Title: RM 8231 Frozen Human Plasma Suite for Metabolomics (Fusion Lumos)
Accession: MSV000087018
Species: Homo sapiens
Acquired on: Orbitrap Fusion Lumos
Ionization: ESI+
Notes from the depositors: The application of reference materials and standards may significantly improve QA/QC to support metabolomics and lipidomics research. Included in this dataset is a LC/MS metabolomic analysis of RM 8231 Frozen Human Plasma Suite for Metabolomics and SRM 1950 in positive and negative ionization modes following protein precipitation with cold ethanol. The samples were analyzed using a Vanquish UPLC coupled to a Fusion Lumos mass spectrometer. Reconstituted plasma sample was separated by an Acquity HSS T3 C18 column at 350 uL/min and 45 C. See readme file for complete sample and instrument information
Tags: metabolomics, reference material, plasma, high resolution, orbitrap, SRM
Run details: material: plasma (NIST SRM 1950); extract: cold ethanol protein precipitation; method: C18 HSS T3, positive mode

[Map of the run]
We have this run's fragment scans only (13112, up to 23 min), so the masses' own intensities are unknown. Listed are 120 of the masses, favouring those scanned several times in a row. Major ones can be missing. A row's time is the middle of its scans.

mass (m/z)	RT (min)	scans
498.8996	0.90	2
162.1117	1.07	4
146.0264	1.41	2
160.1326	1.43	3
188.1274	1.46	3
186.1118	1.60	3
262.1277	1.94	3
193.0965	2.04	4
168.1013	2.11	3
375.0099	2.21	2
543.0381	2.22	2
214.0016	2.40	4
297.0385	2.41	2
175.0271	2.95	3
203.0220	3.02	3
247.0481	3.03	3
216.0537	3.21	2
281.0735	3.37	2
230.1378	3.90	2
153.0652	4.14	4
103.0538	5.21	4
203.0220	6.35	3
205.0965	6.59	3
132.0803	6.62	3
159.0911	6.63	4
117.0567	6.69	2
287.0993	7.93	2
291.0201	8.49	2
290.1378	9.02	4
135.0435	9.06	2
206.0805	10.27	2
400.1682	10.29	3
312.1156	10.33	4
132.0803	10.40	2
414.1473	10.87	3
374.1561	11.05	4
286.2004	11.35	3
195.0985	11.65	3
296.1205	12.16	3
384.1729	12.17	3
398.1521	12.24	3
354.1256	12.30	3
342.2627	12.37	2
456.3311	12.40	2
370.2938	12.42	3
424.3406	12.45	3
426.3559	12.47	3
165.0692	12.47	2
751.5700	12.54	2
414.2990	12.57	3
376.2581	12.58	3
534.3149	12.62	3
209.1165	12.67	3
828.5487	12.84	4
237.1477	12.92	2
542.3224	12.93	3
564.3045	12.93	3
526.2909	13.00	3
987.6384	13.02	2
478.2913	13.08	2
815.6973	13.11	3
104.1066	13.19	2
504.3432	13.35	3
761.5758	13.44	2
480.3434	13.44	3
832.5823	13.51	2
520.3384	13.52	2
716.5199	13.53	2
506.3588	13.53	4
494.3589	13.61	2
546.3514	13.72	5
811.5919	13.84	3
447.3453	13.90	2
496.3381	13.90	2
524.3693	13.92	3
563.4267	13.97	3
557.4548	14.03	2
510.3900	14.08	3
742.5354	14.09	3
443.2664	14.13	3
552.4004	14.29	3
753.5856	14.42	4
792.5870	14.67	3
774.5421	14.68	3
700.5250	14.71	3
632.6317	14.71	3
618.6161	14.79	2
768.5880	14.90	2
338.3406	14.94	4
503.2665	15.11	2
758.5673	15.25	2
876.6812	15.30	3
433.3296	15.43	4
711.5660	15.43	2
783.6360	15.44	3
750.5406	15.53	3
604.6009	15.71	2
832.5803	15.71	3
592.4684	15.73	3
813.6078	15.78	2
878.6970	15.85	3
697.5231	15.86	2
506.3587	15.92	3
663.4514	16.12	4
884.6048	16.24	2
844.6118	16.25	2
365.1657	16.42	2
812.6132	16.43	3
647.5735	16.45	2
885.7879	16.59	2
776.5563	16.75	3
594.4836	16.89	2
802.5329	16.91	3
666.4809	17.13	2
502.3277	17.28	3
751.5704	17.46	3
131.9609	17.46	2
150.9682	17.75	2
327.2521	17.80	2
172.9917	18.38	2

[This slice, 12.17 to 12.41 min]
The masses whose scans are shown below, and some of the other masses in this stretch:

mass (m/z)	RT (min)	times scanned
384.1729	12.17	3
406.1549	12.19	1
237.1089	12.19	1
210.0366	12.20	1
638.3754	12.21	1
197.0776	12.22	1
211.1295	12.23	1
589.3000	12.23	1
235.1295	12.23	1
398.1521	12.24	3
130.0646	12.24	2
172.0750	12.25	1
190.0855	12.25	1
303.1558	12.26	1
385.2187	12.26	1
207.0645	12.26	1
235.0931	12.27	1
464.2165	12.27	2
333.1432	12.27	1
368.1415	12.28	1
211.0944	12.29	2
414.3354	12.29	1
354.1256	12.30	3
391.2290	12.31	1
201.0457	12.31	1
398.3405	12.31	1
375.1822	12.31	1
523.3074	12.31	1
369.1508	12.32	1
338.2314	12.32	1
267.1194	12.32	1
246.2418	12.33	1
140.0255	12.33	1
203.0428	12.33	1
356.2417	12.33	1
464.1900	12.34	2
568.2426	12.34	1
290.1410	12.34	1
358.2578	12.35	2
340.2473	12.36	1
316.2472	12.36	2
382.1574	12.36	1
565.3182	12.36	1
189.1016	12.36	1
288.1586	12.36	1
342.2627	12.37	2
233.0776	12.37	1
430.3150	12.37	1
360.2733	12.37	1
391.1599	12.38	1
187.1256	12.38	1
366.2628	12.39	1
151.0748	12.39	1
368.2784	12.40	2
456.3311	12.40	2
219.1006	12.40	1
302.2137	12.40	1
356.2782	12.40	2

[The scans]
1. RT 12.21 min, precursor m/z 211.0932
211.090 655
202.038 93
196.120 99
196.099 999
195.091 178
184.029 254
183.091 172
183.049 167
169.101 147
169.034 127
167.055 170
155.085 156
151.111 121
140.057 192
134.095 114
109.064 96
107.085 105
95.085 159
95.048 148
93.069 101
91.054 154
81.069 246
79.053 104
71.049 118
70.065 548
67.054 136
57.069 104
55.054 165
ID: Fragments with one fitting formula: 167.055 C6H7N4O2+, 134.095 C9H12N+, 95.085 C7H11+, 81.069 C6H9+, 71.049 C4H7O+, 70.065 C4H8N+, 67.054 C5H7+, 57.069 C4H9+, 55.054 C4H7+. No formula scored well. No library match.

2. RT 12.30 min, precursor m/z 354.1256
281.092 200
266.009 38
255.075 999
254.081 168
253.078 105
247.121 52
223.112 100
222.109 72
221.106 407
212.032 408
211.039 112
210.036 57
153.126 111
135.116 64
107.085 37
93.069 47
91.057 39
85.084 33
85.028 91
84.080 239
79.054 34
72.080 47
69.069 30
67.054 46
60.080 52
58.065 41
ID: Composition C19H20N3O2S+; not identified further. This scan alone may not settle the call. Much of the strong signal is not assigned to this ion.

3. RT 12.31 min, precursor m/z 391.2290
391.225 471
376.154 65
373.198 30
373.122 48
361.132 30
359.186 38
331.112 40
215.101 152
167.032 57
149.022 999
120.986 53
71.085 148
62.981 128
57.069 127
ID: Fragments with one fitting formula: 71.085 C5H11+, 57.069 C4H9+. No formula scored well. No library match.

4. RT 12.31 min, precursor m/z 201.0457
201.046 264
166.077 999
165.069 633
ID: Tentatively 4-Chlorobenzhydrol, OC(c1ccccc1)c1ccc(Cl)cc1 (C13H11ClO, [M+H-H2O]+). Likely class: Benzene and substituted derivatives.
Annotated peaks:
  165.069: C13H9+ (loss of HCl)
  166.077: C13H10+•
  201.046: C13H10Cl+ (precursor)
Ranked candidates for C13H11ClO [M+H-H2O]+:
  4-Chlorobenzhydrol, OC(c1ccccc1)c1ccc(Cl)cc1 (0.56)
  none of these (0.44)

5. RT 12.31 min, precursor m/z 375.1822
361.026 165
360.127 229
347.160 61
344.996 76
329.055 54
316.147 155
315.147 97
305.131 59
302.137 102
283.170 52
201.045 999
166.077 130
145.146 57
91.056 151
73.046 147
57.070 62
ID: [M+H]+ of C21H27ClN2O2, probably Hydroxyzine, OCCOCCN1CCN(C(c2ccccc2)c2ccc(Cl)cc2)CC1. Likely class: Benzene and substituted derivatives.
Annotated peaks:
  57.070: C4H9+
  166.077: C13H10+•
  201.045: C13H10Cl+
Ranked candidates for C21H27ClN2O2 [M+H]+:
  Hydroxyzine, OCCOCCN1CCN(C(c2ccccc2)c2ccc(Cl)cc2)CC1 (0.76)
  none of these (0.24)

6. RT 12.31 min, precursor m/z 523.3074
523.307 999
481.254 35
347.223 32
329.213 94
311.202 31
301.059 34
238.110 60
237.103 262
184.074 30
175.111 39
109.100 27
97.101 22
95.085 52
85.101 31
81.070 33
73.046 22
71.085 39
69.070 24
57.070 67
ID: Fragments with one fitting formula: 109.100 C8H13+, 97.101 C7H13+, 95.085 C7H11+, 85.101 C6H13+, 81.070 C6H9+, 71.085 C5H11+, 69.070 C5H9+, 57.070 C4H9+. No formula scored well. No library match.

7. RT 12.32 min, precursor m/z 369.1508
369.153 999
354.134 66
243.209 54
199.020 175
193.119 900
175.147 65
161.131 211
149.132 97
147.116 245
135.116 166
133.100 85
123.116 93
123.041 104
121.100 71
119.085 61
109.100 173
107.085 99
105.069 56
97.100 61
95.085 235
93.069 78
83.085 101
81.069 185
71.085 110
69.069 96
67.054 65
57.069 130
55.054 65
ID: Neutral losses: C6H8O6 to 193.119. Fragments with one fitting formula: 161.131 C12H17+, 149.132 C11H17+, 147.116 C11H15+, 135.116 C10H15+, 133.100 C10H13+, 123.116 C9H15+, 121.100 C9H13+, 119.085 C9H11+, 109.100 C8H13+, 107.085 C8H11+, 105.069 C8H9+, 97.100 C7H13+, 95.085 C7H11+, 93.069 C7H9+, 83.085 C6H11+, 81.069 C6H9+, 71.085 C5H11+, 69.069 C5H9+, 67.054 C5H7+, 57.069 C4H9+, 55.054 C4H7+. Ranked ion formulas (unconfirmed): C16H26NaO8+, score 0.27. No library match.

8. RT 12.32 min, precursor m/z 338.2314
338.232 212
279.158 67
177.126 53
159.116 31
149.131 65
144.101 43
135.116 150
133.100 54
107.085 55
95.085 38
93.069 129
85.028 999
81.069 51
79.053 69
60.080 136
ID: Lipid: CAR 12:3 (C19H31NO4, [M+H]+). Double-bond position and branching are not determined.
Annotated peaks:
  60.080: C3H10N+
  79.053: C6H7+
  81.069: C6H9+
  85.028: C4H5O2+
  93.069: C7H9+
  107.085: C8H11+
  133.100: C10H13+
  135.116: C10H15+
  144.101: C7H14NO2+
  149.131: C11H17+
  177.126: C12H17O+
  279.158: C16H23O4+ (loss of C3H9N)
  338.232: C19H32NO4+ (precursor)

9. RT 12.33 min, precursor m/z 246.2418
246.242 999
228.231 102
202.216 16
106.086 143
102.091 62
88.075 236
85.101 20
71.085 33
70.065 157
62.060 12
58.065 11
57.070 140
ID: Composition C14H32NO2+; not identified further.
Annotated peaks:
  57.070: C4H9+
  71.085: C5H11+
  85.101: C6H13+
  202.216: C12H28NO+ (loss of C2H4O)
  228.231: C14H30NO+ (loss of H2O)
  246.242: C14H32NO2+ (precursor)

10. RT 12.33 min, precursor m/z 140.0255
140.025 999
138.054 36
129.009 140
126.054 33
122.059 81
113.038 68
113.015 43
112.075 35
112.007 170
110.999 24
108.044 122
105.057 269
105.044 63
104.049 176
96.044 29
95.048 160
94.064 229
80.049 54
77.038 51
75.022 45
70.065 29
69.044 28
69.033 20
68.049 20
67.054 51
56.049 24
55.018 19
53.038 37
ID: Composition C7H7ClN+; not identified further. May be an in-source fragment.

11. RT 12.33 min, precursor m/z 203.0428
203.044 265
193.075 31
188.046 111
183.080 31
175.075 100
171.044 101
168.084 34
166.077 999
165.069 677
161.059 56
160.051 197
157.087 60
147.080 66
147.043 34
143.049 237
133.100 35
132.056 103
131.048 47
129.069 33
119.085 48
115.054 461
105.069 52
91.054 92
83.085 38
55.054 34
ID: No formula scored well. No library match.

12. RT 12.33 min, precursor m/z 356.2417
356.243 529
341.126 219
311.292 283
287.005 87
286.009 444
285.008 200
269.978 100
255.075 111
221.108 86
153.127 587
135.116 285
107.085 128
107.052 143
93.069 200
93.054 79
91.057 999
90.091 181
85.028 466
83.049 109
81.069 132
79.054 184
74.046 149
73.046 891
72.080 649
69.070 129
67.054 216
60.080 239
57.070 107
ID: [M+H]+ of CAR 12:2;O, C19H33NO5 (rule-based lipid annotation). The places of the oxygens and of any double bond are not determined.
Annotated peaks:
  57.070: C4H9+
  60.080: C3H10N+
  67.054: C5H7+
  69.070: C5H9+
  72.080: C4H10N+
  79.054: C6H7+
  81.069: C6H9+
  83.049: C5H7O+
  85.028: C4H5O2+
  90.091: C4H12NO+
  93.054: C3H9O3+
  93.069: C7H9+
  107.085: C8H11+
  135.116: C10H15+
  153.127: C10H17O+
  356.243: C19H34NO5+ (precursor)

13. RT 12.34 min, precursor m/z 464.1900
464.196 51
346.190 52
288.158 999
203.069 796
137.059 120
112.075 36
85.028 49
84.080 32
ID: Composition C23H30NO9+; not identified further. Likely class: Organooxygen compounds.
Annotated peaks:
  85.028: C4H5O2+
  137.059: C8H9O2+
  203.069: C12H11O3+
  288.158: C17H22NO3+

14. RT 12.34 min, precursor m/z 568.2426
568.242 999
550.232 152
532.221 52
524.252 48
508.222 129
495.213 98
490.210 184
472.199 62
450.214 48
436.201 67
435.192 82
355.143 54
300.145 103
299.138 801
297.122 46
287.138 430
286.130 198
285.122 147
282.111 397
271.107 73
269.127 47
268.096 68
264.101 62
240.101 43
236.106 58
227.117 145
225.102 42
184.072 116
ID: Ion C33H34N3O6+, likely [M+H]+ of C33H33N3O6; structure open. Likely class: Tetrapyrroles and derivatives.
Annotated peaks:
  227.117: C14H15N2O+
  236.106: C16H14NO+
  240.101: C15H14NO2+
  264.101: C17H14NO2+
  269.127: C16H17N2O2+
  282.111: C17H16NO3+
  285.122: C16H17N2O3+
  286.130: C16H18N2O3+•
  287.138: C16H19N2O3+
  297.122: C17H17N2O3+
  299.138: C17H19N2O3+
  300.145: C17H20N2O3+•
  435.192: C30H27O3+
  450.214: C29H28N3O2+
  472.199: C31H26N3O2+
  495.213: C32H31O5+ (loss of CH3N3O)
  524.252: C32H34N3O4+ (loss of CO2)
  532.221: C33H30N3O4+ (loss of 2 H2O)
  568.242: C33H34N3O6+ (precursor)

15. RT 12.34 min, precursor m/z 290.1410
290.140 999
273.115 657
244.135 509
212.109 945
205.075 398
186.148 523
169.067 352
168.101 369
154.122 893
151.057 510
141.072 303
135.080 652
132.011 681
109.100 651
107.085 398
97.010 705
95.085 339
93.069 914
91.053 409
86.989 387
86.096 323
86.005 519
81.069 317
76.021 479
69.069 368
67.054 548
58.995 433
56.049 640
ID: Ion C13H24NO4S+, likely [M+H]+ of C13H23NO4S; structure open. Likely class: Carboxylic acids and derivatives.
Annotated peaks:
  56.049: C3H6N+
  58.995: C2H3S+
  67.054: C5H7+
  69.069: C5H9+
  76.021: C2H6NS+
  81.069: C6H9+
  86.005: C3H4NS+
  86.096: C5H12N+
  86.989: C3H3OS+
  91.053: C7H7+
  93.069: C7H9+
  95.085: C7H11+
  97.010: C5H5S+
  107.085: C8H11+
  109.100: C8H13+
  132.011: C4H6NO2S+
  135.080: C9H11O+
  141.072: C8H13S+
  151.057: C9H11S+
  154.122: C9H16NO+
  168.101: C9H14NO2+
  169.067: C9H13OS+
  186.148: C10H20NO2+
  212.109: C11H18NOS+ (loss of C2H6O3)
  244.135: C12H22NO2S+ (loss of CH2O2)
  273.115: C13H21O4S+ (loss of NH3)
  290.140: C13H24NO4S+ (precursor)
Ranked candidates for C13H23NO4S [M+H]+:
  COC(=O)CCCCCCCC1NC(C(=O)O)CS1 (in silico) (0.19)
  none of these (0.81)

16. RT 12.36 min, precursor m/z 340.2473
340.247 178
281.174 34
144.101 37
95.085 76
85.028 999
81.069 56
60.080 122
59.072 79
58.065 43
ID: acylcarnitine; CAR 12:2; C19H33NO4; [M+H]+. Double-bond position and branching are not determined.
Annotated peaks:
  58.065: C3H8N+
  60.080: C3H10N+
  81.069: C6H9+
  85.028: C4H5O2+
  95.085: C7H11+
  340.247: C19H34NO4+ (precursor)

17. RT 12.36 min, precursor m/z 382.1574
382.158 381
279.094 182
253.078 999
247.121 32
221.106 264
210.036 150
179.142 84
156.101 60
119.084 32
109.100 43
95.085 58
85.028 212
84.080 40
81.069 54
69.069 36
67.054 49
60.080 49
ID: Ion C21H24N3O2S+, likely [M+H]+ of C21H23N3O2S; structure open. Likely class: Benzothiazepines.
Annotated peaks:
  60.080: C3H10N+
  67.054: C5H7+
  81.069: C6H9+
  85.028: C4H5O2+
  95.085: C7H11+
  109.100: C8H13+
  156.101: C8H14NO2+
  179.142: C12H19O+
  210.036: C13H8NS+
  221.106: C15H13N2+
  253.078: C15H13N2S+
  382.158: C21H24N3O2S+ (precursor)

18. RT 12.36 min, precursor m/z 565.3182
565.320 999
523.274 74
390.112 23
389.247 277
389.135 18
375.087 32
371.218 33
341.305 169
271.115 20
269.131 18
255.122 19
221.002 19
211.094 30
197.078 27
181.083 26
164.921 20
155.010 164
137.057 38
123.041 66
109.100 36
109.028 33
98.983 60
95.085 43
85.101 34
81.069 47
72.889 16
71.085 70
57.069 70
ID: Fragments with one fitting formula: 109.100 C8H13+, 109.028 C6H5O2+, 95.085 C7H11+, 85.101 C6H13+, 81.069 C6H9+, 71.085 C5H11+, 57.069 C4H9+. No formula scored well. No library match.

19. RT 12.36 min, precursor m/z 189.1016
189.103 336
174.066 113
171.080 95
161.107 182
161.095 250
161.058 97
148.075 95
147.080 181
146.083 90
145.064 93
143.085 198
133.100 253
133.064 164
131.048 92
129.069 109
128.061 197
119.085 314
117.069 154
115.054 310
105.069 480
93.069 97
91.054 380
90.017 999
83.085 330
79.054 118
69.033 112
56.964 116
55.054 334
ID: Tentative composition C11H13N2O+. This scan alone may not settle the call.
Annotated peaks:
  55.054: C4H7+
  69.033: C4H5O+
  79.054: C6H7+
  91.054: C7H7+ (loss of C4H6N2O)
  93.069: C7H9+ (loss of C4H4N2O)
  105.069: C8H9+ (loss of C3H4N2O)
  115.054: C9H7+ (loss of C2H6N2O)
  117.069: C9H9+ (loss of C2H4N2O)
  119.085: C9H11+ (loss of C2H2N2O)
  128.061: C10H8+•
  129.069: C10H9+ (loss of CH4N2O)
  131.048: C9H7O+ (loss of C2H6N2)
  133.064: C9H9O+ (loss of C2H4N2)
  133.100: C10H13+ (loss of CN2O)
  145.064: C10H9O+ (loss of CH4N2)
  147.080: C10H11O+ (loss of CH2N2)
  148.075: C9H10NO+ (loss of C2H3N)
  161.107: C10H13N2+ (loss of CO)
  189.103: C11H13N2O+ (precursor)

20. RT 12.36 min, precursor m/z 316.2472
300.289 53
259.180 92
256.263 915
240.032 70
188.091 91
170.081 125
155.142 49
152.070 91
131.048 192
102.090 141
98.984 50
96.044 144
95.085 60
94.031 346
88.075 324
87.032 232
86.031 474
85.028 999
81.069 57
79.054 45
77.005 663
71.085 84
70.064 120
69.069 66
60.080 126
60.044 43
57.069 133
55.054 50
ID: Composition C17H34NO4+; not identified further.
Annotated peaks:
  55.054: C4H7+
  57.069: C4H9+
  69.069: C5H9+
  71.085: C5H11+
  79.054: C6H7+
  81.069: C6H9+
  85.028: C4H5O2+
  95.085: C7H11+
  131.048: C9H7O+
  152.070: C8H10NO2+
  155.142: C10H19O+
  170.081: C8H12NO3+
  188.091: C8H14NO4+

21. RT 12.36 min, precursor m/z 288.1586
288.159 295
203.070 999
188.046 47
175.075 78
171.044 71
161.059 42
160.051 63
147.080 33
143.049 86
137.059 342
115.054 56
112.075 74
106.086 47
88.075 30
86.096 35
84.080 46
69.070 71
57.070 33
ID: Composition C17H22NO3+; not identified further. Likely class: Phenols.
Annotated peaks:
  69.070: C5H9+
  84.080: C5H10N+
  106.086: C4H12NO2+
  112.075: C6H10NO+
  115.054: C9H7+
  137.059: C8H9O2+
  143.049: C10H7O+
  161.059: C10H9O2+
  171.044: C11H7O2+
  175.075: C11H11O2+
  203.070: C12H11O3+ (loss of C5H11N)
  288.159: C17H22NO3+ (precursor)

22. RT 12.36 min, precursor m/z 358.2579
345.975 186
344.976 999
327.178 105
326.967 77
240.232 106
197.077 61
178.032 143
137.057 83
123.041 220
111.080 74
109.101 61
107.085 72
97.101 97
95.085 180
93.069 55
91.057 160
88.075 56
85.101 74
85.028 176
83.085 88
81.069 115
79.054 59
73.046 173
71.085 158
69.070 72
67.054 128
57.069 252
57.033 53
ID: Composition C19H36NO5+; not identified further. This scan alone may not settle the call. Much of the strong signal is not assigned to this ion.

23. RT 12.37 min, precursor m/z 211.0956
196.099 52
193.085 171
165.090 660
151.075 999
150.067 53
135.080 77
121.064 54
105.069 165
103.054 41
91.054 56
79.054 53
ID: Level 3: related to the [M+H]+ ion of 46-dimethylcurvulinic acid, CC(=O)c1c(O)c(C)c(O)c(C)c1CC(=O)O, with -CO (-27.9949 Da). (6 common, 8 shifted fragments) Likely C11H14O4, observed as [M+H]+. The link is tentative.
Annotated peaks:
  79.054: C6H7+
  91.054: C7H7+
  103.054: C8H7+
  105.069: C8H9+
  121.064: C8H9O+ (loss of C3H6O3)
  135.080: C9H11O+ (loss of C2H4O3)
  151.075: C9H11O2+ (loss of C2H4O2)
  165.090: C10H13O2+ (loss of CH2O2)
  193.085: C11H13O3+ (loss of H2O)

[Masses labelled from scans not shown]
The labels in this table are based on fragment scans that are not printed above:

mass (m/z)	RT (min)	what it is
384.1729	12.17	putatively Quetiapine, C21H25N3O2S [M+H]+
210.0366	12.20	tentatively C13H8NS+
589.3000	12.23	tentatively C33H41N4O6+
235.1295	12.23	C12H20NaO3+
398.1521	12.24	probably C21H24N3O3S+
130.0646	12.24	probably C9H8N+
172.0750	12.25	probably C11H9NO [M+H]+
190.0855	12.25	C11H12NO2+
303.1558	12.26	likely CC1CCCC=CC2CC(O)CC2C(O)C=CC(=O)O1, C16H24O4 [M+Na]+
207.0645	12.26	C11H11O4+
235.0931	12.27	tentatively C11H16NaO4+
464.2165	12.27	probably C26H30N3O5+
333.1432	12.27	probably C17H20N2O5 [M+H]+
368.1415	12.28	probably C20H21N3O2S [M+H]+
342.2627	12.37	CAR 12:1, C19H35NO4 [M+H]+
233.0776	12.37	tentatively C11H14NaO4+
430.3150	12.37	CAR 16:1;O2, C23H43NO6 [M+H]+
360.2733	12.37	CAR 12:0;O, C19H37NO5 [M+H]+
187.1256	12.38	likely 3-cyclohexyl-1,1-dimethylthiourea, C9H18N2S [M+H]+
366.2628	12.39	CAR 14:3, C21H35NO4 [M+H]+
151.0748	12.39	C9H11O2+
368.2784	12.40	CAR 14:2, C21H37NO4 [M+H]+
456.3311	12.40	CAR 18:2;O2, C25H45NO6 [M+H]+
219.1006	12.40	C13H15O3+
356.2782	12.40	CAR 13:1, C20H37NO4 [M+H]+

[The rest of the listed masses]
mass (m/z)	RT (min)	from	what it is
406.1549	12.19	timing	probably [M+Na]+ of the molecule that gives 384.1729 (putatively Quetiapine)
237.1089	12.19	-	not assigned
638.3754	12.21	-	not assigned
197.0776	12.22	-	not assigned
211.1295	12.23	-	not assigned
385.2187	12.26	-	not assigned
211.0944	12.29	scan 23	probably C11H14O4 [M+H]+
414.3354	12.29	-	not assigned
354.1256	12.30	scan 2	probably C19H20N3O2S+ (the spectrum may be mixed)
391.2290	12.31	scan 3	not assigned
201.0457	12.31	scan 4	tentatively 4-Chlorobenzhydrol, C13H11ClO [M+H-H2O]+
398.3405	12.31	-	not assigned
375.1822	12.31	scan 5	likely Hydroxyzine, C21H27ClN2O2 [M+H]+
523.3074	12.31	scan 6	not assigned
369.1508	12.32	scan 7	not assigned
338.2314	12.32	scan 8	CAR 12:3, C19H31NO4 [M+H]+
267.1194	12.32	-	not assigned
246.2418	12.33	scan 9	C14H32NO2+
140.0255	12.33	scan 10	probably C7H7ClN+
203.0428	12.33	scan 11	not assigned
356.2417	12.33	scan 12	CAR 12:2;O, C19H33NO5 [M+H]+
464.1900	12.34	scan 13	C23H30NO9+
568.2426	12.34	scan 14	probably C33H33N3O6 [M+H]+
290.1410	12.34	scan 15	probably C13H23NO4S [M+H]+
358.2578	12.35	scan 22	probably C19H36NO5+ (the spectrum may be mixed)
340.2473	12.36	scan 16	CAR 12:2, C19H33NO4 [M+H]+
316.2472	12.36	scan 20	C17H34NO4+
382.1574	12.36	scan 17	probably C21H23N3O2S [M+H]+
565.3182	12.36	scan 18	not assigned
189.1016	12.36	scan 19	tentatively C11H13N2O+
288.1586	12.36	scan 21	C17H22NO3+
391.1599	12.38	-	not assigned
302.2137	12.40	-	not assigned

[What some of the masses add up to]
- At 12.17 min, 2 masses probably come from one molecule, putatively Quetiapine (C21H25N3O2S): 384.1729 [M+H]+ and 406.1549 [M+Na]+.